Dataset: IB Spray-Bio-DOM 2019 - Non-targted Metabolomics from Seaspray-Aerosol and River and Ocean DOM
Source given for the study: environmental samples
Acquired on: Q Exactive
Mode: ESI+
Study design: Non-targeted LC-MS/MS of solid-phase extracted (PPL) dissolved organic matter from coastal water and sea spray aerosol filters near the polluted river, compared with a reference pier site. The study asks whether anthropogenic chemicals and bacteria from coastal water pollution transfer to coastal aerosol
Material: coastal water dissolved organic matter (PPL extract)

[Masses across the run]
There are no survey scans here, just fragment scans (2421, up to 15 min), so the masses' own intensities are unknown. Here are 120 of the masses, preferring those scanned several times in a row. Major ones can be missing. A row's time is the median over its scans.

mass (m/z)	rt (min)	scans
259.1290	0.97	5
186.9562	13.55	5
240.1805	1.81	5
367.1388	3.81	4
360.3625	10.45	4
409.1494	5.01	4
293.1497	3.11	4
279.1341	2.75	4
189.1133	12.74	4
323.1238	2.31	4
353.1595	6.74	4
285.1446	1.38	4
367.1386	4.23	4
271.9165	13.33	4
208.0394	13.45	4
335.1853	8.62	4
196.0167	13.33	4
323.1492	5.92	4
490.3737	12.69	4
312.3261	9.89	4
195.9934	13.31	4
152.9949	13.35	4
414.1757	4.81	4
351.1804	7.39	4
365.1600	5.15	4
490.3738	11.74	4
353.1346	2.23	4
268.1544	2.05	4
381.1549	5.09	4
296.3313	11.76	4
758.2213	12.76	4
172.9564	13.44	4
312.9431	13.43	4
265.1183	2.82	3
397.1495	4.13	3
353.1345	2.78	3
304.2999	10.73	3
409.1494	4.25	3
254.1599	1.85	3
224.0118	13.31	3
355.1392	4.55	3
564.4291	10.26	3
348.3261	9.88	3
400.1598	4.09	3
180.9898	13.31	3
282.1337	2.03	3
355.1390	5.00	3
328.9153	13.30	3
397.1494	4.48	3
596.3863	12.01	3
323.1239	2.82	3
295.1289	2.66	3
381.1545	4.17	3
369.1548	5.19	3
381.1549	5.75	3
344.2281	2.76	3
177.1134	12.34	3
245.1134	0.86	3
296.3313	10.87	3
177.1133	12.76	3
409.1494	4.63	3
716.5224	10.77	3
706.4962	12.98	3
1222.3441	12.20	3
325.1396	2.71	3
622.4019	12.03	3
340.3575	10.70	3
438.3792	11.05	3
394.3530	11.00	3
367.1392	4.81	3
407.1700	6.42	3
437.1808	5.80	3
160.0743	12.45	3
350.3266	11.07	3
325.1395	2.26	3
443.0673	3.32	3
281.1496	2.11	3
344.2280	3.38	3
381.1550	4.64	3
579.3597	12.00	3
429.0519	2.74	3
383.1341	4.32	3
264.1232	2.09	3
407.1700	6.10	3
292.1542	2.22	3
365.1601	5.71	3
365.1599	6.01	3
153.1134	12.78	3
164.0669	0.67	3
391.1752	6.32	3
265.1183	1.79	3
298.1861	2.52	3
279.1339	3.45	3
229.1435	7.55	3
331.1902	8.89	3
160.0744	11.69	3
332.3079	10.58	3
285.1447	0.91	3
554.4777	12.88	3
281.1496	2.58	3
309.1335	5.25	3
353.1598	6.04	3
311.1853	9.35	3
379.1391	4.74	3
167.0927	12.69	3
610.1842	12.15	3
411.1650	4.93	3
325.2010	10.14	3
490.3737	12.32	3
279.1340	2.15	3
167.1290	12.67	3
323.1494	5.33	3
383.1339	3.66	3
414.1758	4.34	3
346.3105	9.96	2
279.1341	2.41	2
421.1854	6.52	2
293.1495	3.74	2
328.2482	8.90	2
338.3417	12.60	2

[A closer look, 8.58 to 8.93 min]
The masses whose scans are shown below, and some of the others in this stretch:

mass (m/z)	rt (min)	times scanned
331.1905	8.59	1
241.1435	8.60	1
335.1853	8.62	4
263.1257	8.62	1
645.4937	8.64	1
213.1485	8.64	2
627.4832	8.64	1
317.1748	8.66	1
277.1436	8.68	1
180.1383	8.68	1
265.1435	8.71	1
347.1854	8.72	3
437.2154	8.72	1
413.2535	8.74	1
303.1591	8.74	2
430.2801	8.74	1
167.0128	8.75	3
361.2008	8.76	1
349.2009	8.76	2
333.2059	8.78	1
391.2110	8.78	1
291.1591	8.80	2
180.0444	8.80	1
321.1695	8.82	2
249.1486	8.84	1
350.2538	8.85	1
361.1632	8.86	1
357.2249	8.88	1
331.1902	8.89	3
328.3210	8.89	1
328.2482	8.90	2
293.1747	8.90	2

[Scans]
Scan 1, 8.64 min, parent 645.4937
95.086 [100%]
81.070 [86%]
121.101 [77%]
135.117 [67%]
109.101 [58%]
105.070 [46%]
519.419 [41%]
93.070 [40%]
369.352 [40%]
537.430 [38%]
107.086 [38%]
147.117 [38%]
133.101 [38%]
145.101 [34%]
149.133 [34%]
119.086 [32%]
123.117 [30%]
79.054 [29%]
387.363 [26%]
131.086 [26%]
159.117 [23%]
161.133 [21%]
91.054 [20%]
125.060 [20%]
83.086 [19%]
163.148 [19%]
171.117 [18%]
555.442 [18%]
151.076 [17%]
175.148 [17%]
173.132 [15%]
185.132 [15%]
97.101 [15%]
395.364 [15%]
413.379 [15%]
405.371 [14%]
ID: Tentative composition C36H69O9+. This ion alone may not settle the call.
Fragment ions:
  555.442: C36H59O4+
  185.132: C14H17+
  175.148: C13H19+
  173.132: C13H17+
  171.117: C13H15+
  163.148: C12H19+
  161.133: C12H17+
  159.117: C12H15+
  151.076: C9H11O2+
  149.133: C11H17+
  147.117: C11H15+
  145.101: C11H13+
  135.117: C10H15+
  133.101: C10H13+
  131.086: C10H11+
  125.060: C7H9O2+
  123.117: C9H15+
  121.101: C9H13+
  119.086: C9H11+
  109.101: C8H13+
  107.086: C8H11+
  105.070: C8H9+
  97.101: C7H13+
  95.086: C7H11+
  93.070: C7H9+
  91.054: C7H7+
  83.086: C6H11+
  81.070: C6H9+
  79.054: C6H7+

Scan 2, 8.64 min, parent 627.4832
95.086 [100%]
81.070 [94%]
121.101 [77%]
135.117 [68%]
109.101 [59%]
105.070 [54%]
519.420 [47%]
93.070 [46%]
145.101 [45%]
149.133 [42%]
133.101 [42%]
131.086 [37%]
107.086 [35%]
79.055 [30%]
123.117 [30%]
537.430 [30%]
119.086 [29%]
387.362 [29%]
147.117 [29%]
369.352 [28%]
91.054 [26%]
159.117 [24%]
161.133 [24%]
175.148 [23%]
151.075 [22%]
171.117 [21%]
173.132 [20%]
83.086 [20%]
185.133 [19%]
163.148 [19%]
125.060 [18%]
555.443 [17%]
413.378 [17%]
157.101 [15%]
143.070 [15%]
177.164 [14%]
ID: C36H67O8+; most likely C36H66O8 as [M+H]+. No structure assigned.
Fragment ions:
  537.430: C36H57O3+
  387.362: C27H47O+
  185.133: C14H17+
  177.164: C13H21+
  175.148: C13H19+
  173.132: C13H17+
  171.117: C13H15+
  163.148: C12H19+
  161.133: C12H17+
  159.117: C12H15+
  157.101: C12H13+
  151.075: C9H11O2+
  149.133: C11H17+
  147.117: C11H15+
  145.101: C11H13+
  143.070: C7H11O3+
  135.117: C10H15+
  133.101: C10H13+
  131.086: C10H11+
  125.060: C7H9O2+
  123.117: C9H15+
  121.101: C9H13+
  119.086: C9H11+
  109.101: C8H13+
  107.086: C8H11+
  105.070: C8H9+
  95.086: C7H11+
  93.070: C7H9+
  91.054: C7H7+
  83.086: C6H11+
  81.070: C6H9+
  79.055: C6H7+

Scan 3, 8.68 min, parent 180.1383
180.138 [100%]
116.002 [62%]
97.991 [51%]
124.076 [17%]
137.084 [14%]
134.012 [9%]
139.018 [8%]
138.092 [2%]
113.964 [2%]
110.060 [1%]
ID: Composition C11H18NO+; not identified further.

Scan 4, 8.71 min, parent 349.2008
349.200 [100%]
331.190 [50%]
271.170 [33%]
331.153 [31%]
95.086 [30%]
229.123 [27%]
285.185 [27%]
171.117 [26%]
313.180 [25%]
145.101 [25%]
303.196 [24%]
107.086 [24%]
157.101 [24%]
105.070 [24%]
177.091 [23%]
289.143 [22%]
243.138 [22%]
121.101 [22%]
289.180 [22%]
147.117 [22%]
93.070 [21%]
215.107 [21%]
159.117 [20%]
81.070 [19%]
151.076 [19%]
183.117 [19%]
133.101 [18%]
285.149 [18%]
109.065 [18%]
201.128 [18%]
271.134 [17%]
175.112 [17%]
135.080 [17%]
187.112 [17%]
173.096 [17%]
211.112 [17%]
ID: C20H29O5+; most likely C20H28O5 as [M+H]+. No structure assigned.
Fragment ions:
  349.200: C20H29O5+ precursor
  331.190: C20H27O4+ (H2O lost)
  313.180: C20H25O3+ (2 H2O lost)
  303.196: C19H27O3+ (CH2O2 lost)
  289.180: C18H25O3+ (C2H4O2 lost)
  289.143: C17H21O4+ (C3H8O lost)
  285.185: C19H25O2+ (CH2O2 + H2O lost)
  285.149: C18H21O3+
  271.170: C18H23O2+ (C2H6O3 lost)
  271.134: C17H19O3+
  243.138: C16H19O2+
  229.123: C15H17O2+
  215.107: C14H15O2+
  201.128: C14H17O+
  187.112: C13H15O+
  183.117: C14H15+
  177.091: C11H13O2+
  175.112: C12H15O+
  173.096: C12H13O+
  171.117: C13H15+
  159.117: C12H15+
  157.101: C12H13+
  151.076: C9H11O2+
  147.117: C11H15+
  145.101: C11H13+
  135.080: C9H11O+
  133.101: C10H13+
  121.101: C9H13+
  109.065: C7H9O+
  107.086: C8H11+
  105.070: C8H9+
  95.086: C7H11+
  93.070: C7H9+
  81.070: C6H9+

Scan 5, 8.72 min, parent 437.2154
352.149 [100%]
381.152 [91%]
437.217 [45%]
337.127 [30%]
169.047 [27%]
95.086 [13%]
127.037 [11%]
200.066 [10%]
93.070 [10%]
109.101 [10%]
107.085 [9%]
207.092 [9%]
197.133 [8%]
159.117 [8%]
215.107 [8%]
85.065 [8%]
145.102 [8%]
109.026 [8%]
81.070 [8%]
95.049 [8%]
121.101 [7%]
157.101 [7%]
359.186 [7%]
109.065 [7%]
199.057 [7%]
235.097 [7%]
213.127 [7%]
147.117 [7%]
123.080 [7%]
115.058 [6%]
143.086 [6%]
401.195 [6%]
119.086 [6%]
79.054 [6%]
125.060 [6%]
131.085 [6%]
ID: Precursor loses C4H8 to 381.152. Fragments with one fitting formula: 159.117 C12H15+, 157.101 C12H13+, 147.117 C11H15+, 143.086 C11H11+, 131.085 C10H11+, 125.060 C7H9O2+, 123.080 C8H11O+, 121.101 C9H13+, 119.086 C9H11+, 109.101 C8H13+, 109.065 C7H9O+, 107.085 C8H11+, 95.086 C7H11+, 95.049 C6H7O+, 93.070 C7H9+, 85.065 C5H9O+, 81.070 C6H9+, 79.054 C6H7+.

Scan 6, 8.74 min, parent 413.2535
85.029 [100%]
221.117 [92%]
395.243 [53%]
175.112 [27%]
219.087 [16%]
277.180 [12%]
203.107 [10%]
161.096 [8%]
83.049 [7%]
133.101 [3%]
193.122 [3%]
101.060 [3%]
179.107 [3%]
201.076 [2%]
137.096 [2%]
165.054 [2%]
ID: Tentative composition C22H37O7+.
Fragment ions:
  395.243: C22H35O6+ (H2O lost)
  277.180: C17H25O3+
  221.117: C13H17O3+
  219.087: C9H15O6+
  203.107: C13H15O2+
  175.112: C12H15O+
  161.096: C11H13O+
  85.029: C4H5O2+
  83.049: C5H7O+

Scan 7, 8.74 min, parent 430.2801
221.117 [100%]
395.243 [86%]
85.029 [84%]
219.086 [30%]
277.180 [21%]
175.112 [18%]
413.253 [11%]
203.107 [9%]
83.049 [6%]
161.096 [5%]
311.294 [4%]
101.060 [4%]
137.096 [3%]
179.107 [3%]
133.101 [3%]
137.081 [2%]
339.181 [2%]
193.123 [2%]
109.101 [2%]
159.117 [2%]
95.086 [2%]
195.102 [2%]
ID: Composition C22H40NO7+; not identified further.
Fragment ions:
  413.253: C22H37O7+ (NH3 lost)
  395.243: C22H35O6+ (H2O + NH3 lost)
  311.294: C20H39O2+
  221.117: C13H17O3+
  219.086: C9H15O6+
  203.107: C13H15O2+
  175.112: C12H15O+
  161.096: C11H13O+
  85.029: C4H5O2+
  83.049: C5H7O+

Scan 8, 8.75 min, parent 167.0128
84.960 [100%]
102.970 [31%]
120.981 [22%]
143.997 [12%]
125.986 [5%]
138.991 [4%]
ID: Reads as inorganic or metal-containing ion.

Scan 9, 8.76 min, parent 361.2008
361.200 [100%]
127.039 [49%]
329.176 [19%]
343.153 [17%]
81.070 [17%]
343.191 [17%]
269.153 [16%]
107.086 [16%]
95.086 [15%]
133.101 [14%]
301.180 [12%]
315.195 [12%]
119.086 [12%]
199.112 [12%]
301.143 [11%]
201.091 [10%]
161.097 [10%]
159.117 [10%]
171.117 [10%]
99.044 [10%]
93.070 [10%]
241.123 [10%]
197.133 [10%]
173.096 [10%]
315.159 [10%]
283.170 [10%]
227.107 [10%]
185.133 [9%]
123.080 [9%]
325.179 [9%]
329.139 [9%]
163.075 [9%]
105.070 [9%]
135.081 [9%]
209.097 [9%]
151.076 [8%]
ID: Composition C21H29O5+; not identified further.
Fragment ions:
  361.200: C21H29O5+ precursor
  343.191: C21H27O4+ (H2O lost)
  329.176: C20H25O4+ (CH4O lost)
  325.179: C21H25O3+ (2 H2O lost)
  315.195: C20H27O3+ (CH2O2 lost)
  315.159: C19H23O4+ (C2H6O lost)
  301.180: C19H25O3+ (C2H4O2 lost)
  301.143: C18H21O4+ (C3H8O lost)
  283.170: C19H23O2+ (C2H6O3 lost)
  269.153: C18H21O2+ (C3H8O3 lost)
  241.123: C16H17O2+
  227.107: C15H15O2+
  201.091: C13H13O2+
  199.112: C14H15O+
  197.133: C15H17+
  185.133: C14H17+
  173.096: C12H13O+
  171.117: C13H15+
  163.075: C10H11O2+
  161.097: C11H13O+
  159.117: C12H15+
  151.076: C9H11O2+
  135.081: C9H11O+
  133.101: C10H13+
  127.039: C6H7O3+
  123.080: C8H11O+
  119.086: C9H11+
  107.086: C8H11+
  105.070: C8H9+
  99.044: C5H7O2+
  95.086: C7H11+
  93.070: C7H9+
  81.070: C6H9+

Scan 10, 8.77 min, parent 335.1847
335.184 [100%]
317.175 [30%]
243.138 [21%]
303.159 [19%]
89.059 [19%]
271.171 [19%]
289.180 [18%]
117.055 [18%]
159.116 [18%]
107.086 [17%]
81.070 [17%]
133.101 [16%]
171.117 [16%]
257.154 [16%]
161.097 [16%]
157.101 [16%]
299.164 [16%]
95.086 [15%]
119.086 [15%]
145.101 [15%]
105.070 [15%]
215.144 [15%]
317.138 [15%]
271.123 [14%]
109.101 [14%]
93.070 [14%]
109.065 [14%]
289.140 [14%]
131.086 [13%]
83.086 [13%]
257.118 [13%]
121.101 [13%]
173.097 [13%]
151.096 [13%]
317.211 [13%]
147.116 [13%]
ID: Tentative composition C19H27O5+.
Fragment ions:
  335.184: C19H27O5+ precursor
  317.175: C19H25O4+ (H2O lost)
  303.159: C18H23O4+ (CH4O lost)
  299.164: C19H23O3+ (2 H2O lost)
  289.180: C18H25O3+ (CH2O2 lost)
  257.154: C17H21O2+ (C2H6O3 lost)
  257.118: C16H17O3+
  243.138: C16H19O2+ (C3H8O3 lost)
  215.144: C15H19O+
  173.097: C12H13O+
  171.117: C13H15+
  161.097: C11H13O+
  159.116: C12H15+
  157.101: C12H13+
  151.096: C6H15O4+
  147.116: C11H15+
  145.101: C11H13+
  133.101: C10H13+
  131.086: C10H11+
  121.101: C9H13+
  119.086: C9H11+
  117.055: C5H9O3+
  109.101: C8H13+
  109.065: C7H9O+
  107.086: C8H11+
  105.070: C8H9+
  95.086: C7H11+
  93.070: C7H9+
  83.086: C6H11+
  81.070: C6H9+

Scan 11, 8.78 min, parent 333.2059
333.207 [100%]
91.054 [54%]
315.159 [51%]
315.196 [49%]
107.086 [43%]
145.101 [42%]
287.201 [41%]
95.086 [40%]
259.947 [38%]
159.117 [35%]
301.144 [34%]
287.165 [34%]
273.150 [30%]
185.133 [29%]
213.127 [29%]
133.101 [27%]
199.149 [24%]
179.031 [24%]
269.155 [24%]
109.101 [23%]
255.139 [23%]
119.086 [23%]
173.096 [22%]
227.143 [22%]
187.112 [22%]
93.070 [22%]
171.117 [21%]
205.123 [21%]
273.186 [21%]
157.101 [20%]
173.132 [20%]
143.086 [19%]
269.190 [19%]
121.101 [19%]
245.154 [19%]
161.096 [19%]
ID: C20H29O4+; most likely C20H28O4 as [M+H]+. No structure assigned.
Fragment ions:
  333.207: C20H29O4+ precursor
  315.196: C20H27O3+ (H2O lost)
  287.201: C19H27O2+ (CH2O2 lost)
  287.165: C18H23O3+ (C2H6O lost)
  273.186: C18H25O2+ (C2H4O2 lost)
  269.190: C19H25O+ (CH2O2 + H2O lost)
  269.155: C18H21O2+
  245.154: C16H21O2+ (C4H8O2 lost)
  227.143: C16H19O+
  213.127: C15H17O+
  205.123: C13H17O2+
  199.149: C15H19+
  187.112: C13H15O+
  185.133: C14H17+
  173.132: C13H17+
  173.096: C12H13O+
  171.117: C13H15+
  161.096: C11H13O+
  159.117: C12H15+
  157.101: C12H13+
  145.101: C11H13+
  143.086: C11H11+
  133.101: C10H13+
  121.101: C9H13+
  119.086: C9H11+
  109.101: C8H13+
  107.086: C8H11+
  95.086: C7H11+
  93.070: C7H9+
  91.054: C7H7+
Chance of each structure for C20H28O4 [M+H]+:
  C=C1CCC2C(C)(CO)C(O)CCC2(C)C1C=CC1=CCOC1=O, p=0.20
  something else, p=0.80

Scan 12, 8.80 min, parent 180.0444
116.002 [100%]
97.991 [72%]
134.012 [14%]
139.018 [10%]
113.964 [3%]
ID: Reads as calcium adduct ion (CaC6H10N3O+).

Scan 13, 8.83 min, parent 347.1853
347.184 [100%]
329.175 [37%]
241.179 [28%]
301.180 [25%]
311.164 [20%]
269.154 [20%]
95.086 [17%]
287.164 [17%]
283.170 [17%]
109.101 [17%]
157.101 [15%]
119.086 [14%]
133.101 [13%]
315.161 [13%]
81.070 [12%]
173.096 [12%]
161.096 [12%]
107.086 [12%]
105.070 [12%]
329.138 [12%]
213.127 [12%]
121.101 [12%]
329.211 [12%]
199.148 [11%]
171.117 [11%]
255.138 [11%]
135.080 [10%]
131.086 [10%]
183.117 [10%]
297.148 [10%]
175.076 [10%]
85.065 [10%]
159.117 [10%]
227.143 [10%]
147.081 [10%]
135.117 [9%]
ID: Composition C20H27O5+; not identified further.
Fragment ions:
  347.184: C20H27O5+ precursor
  329.175: C20H25O4+ (H2O lost)
  311.164: C20H23O3+ (2 H2O lost)
  301.180: C19H25O3+ (CH2O2 lost)
  297.148: C19H21O3+
  287.164: C18H23O3+ (C2H4O2 lost)
  283.170: C19H23O2+ (CH2O2 + H2O lost)
  269.154: C18H21O2+ (C2H6O3 lost)
  255.138: C17H19O2+ (C3H8O3 lost)
  227.143: C16H19O+
  213.127: C15H17O+
  199.148: C15H19+
  183.117: C14H15+
  175.076: C11H11O2+
  173.096: C12H13O+
  171.117: C13H15+
  161.096: C11H13O+
  159.117: C12H15+
  157.101: C12H13+
  147.081: C10H11O+
  135.117: C10H15+
  135.080: C9H11O+
  133.101: C10H13+
  131.086: C10H11+
  121.101: C9H13+
  119.086: C9H11+
  109.101: C8H13+
  107.086: C8H11+
  105.070: C8H9+
  95.086: C7H11+
  85.065: C5H9O+
  81.070: C6H9+

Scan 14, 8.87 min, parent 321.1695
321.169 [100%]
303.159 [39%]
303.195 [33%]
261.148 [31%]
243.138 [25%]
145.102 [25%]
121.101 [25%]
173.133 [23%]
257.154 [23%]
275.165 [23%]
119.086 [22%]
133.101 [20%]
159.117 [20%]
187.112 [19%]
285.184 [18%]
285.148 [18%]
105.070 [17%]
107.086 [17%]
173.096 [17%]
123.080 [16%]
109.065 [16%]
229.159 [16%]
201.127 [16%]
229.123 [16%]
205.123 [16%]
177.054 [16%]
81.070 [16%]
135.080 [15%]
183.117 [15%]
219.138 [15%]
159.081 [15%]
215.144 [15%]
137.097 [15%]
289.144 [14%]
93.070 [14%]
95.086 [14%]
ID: C18H25O5+; most likely C18H24O5 as [M+H]+. No structure assigned.
Fragment ions:
  321.169: C18H25O5+ precursor
  303.159: C18H23O4+ (H2O lost)
  289.144: C17H21O4+ (CH4O lost)
  285.148: C18H21O3+ (2 H2O lost)
  275.165: C17H23O3+ (CH2O2 lost)
  261.148: C16H21O3+ (C2H4O2 lost)
  257.154: C17H21O2+ (CH2O2 + H2O lost)
  243.138: C16H19O2+ (C2H6O3 lost)
  229.159: C16H21O+ (C2H4O4 lost)
  229.123: C15H17O2+ (C3H8O3 lost)
  219.138: C14H19O2+
  215.144: C15H19O+
  205.123: C13H17O2+
  201.127: C14H17O+
  187.112: C13H15O+
  183.117: C14H15+
  177.054: C10H9O3+
  173.133: C13H17+
  173.096: C12H13O+
  159.117: C12H15+
  159.081: C11H11O+
  145.102: C11H13+
  137.097: C9H13O+
  135.080: C9H11O+
  133.101: C10H13+
  123.080: C8H11O+
  121.101: C9H13+
  119.086: C9H11+
  109.065: C7H9O+
  107.086: C8H11+
  105.070: C8H9+
  95.086: C7H11+
  93.070: C7H9+
  81.070: C6H9+

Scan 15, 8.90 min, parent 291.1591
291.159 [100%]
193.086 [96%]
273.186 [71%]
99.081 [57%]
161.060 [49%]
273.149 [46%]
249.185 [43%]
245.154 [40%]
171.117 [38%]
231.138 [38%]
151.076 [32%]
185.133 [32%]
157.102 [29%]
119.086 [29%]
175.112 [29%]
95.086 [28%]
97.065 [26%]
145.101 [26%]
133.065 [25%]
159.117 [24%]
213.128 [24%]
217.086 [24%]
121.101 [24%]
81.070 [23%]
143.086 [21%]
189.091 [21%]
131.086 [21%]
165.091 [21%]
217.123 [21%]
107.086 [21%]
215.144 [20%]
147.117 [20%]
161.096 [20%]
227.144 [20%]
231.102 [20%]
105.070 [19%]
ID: Composition C17H23O4+; not identified further.
Fragment ions:
  291.159: C17H23O4+ precursor
  273.149: C17H21O3+ (H2O lost)
  245.154: C16H21O2+ (CH2O2 lost)
  231.138: C15H19O2+ (C2H4O2 lost)
  231.102: C14H15O3+ (C3H8O lost)
  227.144: C16H19O+ (CH2O2 + H2O lost)
  217.123: C14H17O2+ (C3H6O2 lost)
  217.086: C13H13O3+ (C4H10O lost)
  215.144: C15H19O+ (C2H4O3 lost)
  213.128: C15H17O+ (C2H6O3 lost)
  193.086: C11H13O3+ (C6H10O lost)
  189.091: C12H13O2+
  185.133: C14H17+
  175.112: C12H15O+
  171.117: C13H15+
  165.091: C10H13O2+
  161.096: C11H13O+
  161.060: C10H9O2+
  159.117: C12H15+
  157.102: C12H13+
  151.076: C9H11O2+
  147.117: C11H15+
  145.101: C11H13+
  143.086: C11H11+
  133.065: C9H9O+
  131.086: C10H11+
  121.101: C9H13+
  119.086: C9H11+
  107.086: C8H11+
  105.070: C8H9+
  99.081: C6H11O+
  97.065: C6H9O+
  95.086: C7H11+
  81.070: C6H9+

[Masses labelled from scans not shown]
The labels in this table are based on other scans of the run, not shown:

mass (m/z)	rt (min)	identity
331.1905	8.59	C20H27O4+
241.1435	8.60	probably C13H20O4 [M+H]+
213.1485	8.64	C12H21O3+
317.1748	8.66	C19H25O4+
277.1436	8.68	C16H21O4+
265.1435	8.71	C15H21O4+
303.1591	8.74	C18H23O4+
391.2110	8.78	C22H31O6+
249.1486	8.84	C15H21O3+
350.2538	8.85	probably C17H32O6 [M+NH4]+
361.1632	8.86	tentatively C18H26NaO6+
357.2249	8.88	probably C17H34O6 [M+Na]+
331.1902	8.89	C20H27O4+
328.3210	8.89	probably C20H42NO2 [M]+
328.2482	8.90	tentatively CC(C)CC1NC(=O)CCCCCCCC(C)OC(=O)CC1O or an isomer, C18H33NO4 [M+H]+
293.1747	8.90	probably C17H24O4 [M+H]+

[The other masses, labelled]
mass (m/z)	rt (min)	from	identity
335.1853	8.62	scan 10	tentatively C19H27O5+
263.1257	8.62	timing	probably [M+Na]+ of the molecule that gives 241.1435 (C13H20O4)
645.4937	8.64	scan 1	tentatively C36H69O9+
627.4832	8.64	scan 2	probably C36H66O8 [M+H]+
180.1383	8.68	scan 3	probably C11H18NO+
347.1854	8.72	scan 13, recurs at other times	C20H27O5+ (perhaps background, or a peak's tail)
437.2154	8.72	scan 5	unknown
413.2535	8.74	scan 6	tentatively C22H37O7+
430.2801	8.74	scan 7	C22H40NO7+
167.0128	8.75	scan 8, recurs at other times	probably an inorganic or metal-containing ion (perhaps background, or a peak's tail)
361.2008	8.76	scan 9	C21H29O5+
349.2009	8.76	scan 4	probably C20H28O5 [M+H]+
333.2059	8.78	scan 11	probably C20H28O4 [M+H]+
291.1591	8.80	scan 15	C17H23O4+
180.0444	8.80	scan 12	probably a calcium adduct ion
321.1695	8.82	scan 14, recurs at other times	probably C18H24O5 [M+H]+ (perhaps background, or a peak's tail)

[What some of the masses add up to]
- At 8.60 min, 2 masses probably come from one molecule, C13H20O4: 241.1435 [M+H]+ and 263.1257 [M+Na]+.